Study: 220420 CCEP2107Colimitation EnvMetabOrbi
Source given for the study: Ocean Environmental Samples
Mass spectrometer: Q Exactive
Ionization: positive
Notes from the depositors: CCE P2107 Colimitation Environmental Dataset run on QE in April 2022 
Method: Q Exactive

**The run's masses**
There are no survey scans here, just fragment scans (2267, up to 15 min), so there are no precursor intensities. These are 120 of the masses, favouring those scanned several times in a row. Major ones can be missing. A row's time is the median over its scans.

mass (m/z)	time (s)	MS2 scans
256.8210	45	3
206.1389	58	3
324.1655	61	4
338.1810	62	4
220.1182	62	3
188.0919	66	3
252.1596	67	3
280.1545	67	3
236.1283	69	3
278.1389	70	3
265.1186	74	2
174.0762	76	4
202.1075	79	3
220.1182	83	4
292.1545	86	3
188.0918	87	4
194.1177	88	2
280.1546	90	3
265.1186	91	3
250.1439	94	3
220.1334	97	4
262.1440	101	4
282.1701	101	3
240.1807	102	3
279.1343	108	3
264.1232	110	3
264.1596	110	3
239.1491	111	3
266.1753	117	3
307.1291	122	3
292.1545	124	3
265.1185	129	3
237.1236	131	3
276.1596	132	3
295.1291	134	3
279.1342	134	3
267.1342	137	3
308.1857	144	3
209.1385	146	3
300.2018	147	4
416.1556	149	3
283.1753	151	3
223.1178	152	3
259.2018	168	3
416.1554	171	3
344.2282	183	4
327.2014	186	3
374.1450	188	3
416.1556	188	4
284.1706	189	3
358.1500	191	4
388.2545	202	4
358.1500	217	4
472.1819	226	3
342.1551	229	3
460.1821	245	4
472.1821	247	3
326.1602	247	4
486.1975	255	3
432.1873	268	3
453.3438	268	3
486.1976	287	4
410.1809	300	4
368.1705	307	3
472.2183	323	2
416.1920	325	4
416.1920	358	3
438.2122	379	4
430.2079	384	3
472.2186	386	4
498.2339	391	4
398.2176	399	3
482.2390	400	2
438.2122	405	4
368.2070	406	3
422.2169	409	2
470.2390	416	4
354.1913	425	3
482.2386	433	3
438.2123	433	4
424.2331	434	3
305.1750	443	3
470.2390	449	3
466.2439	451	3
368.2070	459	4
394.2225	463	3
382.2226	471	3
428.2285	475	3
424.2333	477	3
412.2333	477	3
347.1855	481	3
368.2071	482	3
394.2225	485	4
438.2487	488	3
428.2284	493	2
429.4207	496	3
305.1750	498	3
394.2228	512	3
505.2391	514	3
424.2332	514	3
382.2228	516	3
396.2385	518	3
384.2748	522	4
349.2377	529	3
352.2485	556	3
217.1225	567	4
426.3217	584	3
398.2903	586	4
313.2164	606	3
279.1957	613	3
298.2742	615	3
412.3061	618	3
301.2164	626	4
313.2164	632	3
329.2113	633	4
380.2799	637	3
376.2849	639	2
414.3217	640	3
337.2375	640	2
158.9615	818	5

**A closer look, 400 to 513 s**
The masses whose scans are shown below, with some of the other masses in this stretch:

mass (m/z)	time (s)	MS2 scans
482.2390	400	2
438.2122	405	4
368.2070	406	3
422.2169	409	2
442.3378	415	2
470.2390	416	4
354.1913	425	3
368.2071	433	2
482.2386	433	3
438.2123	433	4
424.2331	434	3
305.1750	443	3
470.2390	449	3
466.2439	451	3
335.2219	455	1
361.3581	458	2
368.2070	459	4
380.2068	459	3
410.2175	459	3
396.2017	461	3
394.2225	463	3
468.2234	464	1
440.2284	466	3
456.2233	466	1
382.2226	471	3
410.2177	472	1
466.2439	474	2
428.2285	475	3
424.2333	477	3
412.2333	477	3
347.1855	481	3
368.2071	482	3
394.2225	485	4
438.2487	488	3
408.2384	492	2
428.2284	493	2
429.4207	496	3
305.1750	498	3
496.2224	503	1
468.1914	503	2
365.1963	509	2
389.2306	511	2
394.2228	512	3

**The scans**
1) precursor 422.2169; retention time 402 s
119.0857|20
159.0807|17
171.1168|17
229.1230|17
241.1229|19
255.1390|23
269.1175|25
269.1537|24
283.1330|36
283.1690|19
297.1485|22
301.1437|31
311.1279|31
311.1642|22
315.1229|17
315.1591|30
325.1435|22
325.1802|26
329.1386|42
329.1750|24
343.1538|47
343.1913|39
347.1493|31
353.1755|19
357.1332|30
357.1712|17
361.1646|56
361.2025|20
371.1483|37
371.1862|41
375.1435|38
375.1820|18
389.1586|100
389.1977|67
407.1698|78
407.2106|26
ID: Probably not a sample metabolite as such: calcium adduct ion, CaC16H36N3O7+.

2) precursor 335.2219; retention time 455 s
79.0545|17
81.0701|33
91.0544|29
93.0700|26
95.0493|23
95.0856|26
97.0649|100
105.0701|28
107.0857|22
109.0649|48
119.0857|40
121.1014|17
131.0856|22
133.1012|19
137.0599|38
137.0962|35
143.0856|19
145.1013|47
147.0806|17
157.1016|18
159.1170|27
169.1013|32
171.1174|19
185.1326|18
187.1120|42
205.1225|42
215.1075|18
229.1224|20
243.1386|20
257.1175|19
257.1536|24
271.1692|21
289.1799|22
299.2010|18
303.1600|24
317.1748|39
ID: Peaks explained: 109.0649 C7H9O+, 97.0649 C6H9O+. Likely formula C20H30O4 ([M+H]+, ion C20H31O4+).

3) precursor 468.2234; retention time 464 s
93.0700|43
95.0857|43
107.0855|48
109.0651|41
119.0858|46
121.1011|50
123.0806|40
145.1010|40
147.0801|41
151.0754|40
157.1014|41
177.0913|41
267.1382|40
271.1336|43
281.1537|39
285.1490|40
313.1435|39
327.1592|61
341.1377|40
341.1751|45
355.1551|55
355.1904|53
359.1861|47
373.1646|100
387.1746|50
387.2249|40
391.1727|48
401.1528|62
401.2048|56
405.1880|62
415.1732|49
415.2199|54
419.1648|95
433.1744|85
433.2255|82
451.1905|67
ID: Ion formula C23H34NO9+; adduct and structure open.

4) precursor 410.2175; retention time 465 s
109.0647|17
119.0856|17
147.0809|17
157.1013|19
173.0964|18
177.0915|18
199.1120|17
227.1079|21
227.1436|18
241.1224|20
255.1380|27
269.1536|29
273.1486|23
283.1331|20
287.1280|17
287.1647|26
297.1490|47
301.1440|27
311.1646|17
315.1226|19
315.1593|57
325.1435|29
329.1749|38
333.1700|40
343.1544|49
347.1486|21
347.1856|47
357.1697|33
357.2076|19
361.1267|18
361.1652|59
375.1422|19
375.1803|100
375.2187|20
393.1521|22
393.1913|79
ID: Assigned product ions: 393.1913 C21H29O7+, 375.1803 C21H27O6+, 361.1652 C20H25O6+. Likely formula C21H28O7 ([M+NH4]+, ion C21H32NO7+).

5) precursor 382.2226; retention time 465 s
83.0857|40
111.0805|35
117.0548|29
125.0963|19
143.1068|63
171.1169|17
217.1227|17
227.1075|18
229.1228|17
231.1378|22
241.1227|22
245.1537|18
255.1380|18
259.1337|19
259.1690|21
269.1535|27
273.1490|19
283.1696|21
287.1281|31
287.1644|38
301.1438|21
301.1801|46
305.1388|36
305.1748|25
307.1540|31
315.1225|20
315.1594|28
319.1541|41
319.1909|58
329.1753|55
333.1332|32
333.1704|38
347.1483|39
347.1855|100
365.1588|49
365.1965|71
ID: Likely formula C20H28O6 ([M+NH4]+, ion C20H32NO6+).

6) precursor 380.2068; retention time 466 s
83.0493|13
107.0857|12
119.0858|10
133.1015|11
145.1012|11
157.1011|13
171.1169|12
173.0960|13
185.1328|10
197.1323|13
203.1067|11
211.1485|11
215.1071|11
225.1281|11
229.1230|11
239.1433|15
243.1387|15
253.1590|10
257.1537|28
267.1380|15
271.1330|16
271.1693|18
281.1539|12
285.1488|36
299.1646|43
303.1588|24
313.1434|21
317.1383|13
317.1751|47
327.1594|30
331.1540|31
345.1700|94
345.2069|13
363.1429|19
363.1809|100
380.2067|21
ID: Assigned ions: 363.1809 C20H27O6+, 345.1700 C20H25O5+, 317.1751 C19H25O4+, 299.1646 C19H23O3+. Likely formula C20H26O6 ([M+NH4]+, ion C20H30NO6+).

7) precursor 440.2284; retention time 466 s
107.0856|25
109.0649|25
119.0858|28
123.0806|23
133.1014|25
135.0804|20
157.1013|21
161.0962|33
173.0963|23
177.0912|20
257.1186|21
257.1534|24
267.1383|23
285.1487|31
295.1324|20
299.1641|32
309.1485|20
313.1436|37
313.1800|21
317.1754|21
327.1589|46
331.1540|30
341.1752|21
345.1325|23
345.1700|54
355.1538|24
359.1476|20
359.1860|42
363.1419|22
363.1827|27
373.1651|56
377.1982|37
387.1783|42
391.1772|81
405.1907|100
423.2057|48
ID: Likely formula C22H30O8 ([M+NH4]+, ion C22H34NO8+).

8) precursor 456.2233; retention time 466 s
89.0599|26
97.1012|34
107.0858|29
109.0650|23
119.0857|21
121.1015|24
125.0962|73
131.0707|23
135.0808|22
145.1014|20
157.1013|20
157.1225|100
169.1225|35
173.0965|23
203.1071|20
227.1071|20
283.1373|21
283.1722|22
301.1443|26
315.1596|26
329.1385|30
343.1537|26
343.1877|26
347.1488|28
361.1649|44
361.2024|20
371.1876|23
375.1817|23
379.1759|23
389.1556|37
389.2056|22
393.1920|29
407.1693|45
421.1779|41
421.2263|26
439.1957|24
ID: Fragments: 407.1693 C21H27O8+, 157.1225 C9H17O2+, 125.0962 C8H13O+. Ion formula C22H34NO9+; adduct and structure open.

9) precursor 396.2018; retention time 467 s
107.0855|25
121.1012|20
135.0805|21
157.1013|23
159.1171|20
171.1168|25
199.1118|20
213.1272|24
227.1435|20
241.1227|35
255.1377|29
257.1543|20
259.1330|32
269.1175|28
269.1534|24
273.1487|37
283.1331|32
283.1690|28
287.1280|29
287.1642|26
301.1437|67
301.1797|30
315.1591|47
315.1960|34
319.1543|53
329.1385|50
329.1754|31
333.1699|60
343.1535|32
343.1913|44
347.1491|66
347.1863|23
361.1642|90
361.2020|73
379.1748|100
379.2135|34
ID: Fragments: 379.1748 C20H27O7+, 361.1642 C20H25O6+, 347.1491 C19H23O6+, 333.1699 C19H25O5+, 319.1543 C18H23O5+, 301.1437 C18H21O4+. Likely formula C20H26O7 ([M+NH4]+, ion C20H30NO7+).

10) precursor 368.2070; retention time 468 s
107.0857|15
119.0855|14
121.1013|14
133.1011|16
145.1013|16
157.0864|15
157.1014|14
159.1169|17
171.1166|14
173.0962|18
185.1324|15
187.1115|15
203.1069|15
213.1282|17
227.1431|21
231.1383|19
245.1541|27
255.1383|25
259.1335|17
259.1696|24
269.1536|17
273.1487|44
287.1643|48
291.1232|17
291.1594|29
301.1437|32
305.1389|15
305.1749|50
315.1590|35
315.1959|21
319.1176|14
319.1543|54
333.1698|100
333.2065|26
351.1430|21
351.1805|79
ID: Likely formula C19H26O6 ([M+NH4]+, ion C19H30NO6+).

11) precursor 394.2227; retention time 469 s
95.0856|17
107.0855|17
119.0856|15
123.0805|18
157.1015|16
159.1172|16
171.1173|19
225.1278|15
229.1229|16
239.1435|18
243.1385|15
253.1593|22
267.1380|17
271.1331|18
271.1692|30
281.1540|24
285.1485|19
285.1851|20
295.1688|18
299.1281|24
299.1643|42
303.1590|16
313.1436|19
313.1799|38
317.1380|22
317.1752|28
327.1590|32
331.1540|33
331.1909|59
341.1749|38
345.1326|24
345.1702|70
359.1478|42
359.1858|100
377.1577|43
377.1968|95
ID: Likely formula C21H28O6 ([M+NH4]+, ion C21H32NO6+).

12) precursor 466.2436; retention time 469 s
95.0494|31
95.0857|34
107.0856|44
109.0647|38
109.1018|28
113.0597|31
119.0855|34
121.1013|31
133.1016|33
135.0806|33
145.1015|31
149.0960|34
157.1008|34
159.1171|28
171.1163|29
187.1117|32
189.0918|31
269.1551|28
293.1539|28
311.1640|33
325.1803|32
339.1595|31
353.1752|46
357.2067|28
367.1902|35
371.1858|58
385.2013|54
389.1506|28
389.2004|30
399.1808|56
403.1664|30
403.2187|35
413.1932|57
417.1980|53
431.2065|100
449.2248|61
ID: Likely formula C24H32O8 ([M+NH4]+, ion C24H36NO8+).

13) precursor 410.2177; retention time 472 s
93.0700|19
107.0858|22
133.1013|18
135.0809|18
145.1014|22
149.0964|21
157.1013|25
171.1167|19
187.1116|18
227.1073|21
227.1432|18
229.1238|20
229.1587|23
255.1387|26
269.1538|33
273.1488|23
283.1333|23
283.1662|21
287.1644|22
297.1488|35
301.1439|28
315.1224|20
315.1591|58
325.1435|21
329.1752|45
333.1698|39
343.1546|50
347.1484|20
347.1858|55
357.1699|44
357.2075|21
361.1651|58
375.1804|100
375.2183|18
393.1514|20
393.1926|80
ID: Likely formula C21H28O7 ([M+NH4]+, ion C21H32NO7+).

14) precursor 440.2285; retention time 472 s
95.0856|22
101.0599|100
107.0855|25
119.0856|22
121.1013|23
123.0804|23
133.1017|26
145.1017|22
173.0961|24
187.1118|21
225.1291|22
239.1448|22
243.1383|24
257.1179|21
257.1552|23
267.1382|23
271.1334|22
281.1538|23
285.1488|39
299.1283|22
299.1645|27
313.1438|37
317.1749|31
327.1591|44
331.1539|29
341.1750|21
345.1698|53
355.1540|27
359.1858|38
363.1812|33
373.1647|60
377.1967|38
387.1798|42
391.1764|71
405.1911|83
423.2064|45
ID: Assigned ions: 405.1911 C22H29O7+, 101.0599 C5H9O2+. Likely formula C22H30O8 ([M+NH4]+, ion C22H34NO8+).

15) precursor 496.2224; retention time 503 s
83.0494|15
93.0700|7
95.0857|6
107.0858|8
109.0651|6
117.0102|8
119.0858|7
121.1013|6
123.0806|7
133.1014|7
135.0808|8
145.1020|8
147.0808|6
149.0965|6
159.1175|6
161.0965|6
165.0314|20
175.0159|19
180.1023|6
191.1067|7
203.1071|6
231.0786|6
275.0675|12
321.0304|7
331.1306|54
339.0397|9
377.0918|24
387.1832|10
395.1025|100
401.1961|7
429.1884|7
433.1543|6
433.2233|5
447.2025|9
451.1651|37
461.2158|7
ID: Best ion formula, uncertain: C21H40NO8P2+.

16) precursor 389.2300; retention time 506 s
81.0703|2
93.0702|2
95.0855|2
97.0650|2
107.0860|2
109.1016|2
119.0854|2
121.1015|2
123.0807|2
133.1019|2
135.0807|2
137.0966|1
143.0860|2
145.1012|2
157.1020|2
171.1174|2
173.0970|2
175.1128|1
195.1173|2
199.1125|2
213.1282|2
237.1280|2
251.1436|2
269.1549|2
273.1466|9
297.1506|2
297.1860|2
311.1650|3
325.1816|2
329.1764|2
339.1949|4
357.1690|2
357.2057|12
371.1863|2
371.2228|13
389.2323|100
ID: Likely formula C21H34O5 ([M+Na]+, ion C21H34NaO5+).

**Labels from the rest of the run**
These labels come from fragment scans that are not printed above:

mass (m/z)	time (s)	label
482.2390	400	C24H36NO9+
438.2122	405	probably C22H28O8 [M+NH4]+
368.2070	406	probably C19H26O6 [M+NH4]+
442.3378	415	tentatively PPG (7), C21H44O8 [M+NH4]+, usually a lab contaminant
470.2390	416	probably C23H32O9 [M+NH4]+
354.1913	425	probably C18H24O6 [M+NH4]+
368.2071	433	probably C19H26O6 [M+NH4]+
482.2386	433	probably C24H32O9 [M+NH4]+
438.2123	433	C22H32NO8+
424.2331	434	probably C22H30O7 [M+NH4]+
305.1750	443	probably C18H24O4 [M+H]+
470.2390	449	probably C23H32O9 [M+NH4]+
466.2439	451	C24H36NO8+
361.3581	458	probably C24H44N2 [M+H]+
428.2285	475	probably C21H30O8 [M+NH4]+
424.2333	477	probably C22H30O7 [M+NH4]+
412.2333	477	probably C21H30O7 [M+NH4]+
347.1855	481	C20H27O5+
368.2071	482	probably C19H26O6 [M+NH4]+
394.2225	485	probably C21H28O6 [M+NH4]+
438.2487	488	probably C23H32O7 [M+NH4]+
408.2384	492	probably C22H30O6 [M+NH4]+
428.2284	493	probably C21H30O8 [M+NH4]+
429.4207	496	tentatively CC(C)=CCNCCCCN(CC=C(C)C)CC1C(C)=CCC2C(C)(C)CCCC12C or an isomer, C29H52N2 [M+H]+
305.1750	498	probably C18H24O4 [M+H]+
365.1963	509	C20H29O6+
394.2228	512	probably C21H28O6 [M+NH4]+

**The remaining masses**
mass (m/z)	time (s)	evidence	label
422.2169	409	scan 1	probably a calcium adduct ion
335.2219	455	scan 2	probably C20H30O4 [M+H]+
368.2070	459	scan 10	probably C19H26O6 [M+NH4]+
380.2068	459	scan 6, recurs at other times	probably C20H26O6 [M+NH4]+ (perhaps background, or a peak's tail)
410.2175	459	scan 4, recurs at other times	probably C21H28O7 [M+NH4]+ (perhaps background, or a peak's tail)
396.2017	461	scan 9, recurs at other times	probably C20H26O7 [M+NH4]+ (perhaps background, or a peak's tail)
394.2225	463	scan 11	probably C21H28O6 [M+NH4]+
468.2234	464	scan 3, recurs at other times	C23H34NO9+ (perhaps background, or a peak's tail)
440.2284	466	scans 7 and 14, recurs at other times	probably C22H30O8 [M+NH4]+ (perhaps background, or a peak's tail)
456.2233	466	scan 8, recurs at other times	C22H34NO9+ (perhaps background, or a peak's tail)
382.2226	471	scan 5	probably C20H28O6 [M+NH4]+
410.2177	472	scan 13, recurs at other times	probably C21H28O7 [M+NH4]+ (perhaps background, or a peak's tail)
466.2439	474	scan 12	probably C24H32O8 [M+NH4]+
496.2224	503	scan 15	tentatively C21H40NO8P2+
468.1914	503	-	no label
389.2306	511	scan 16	probably C21H34O5 [M+Na]+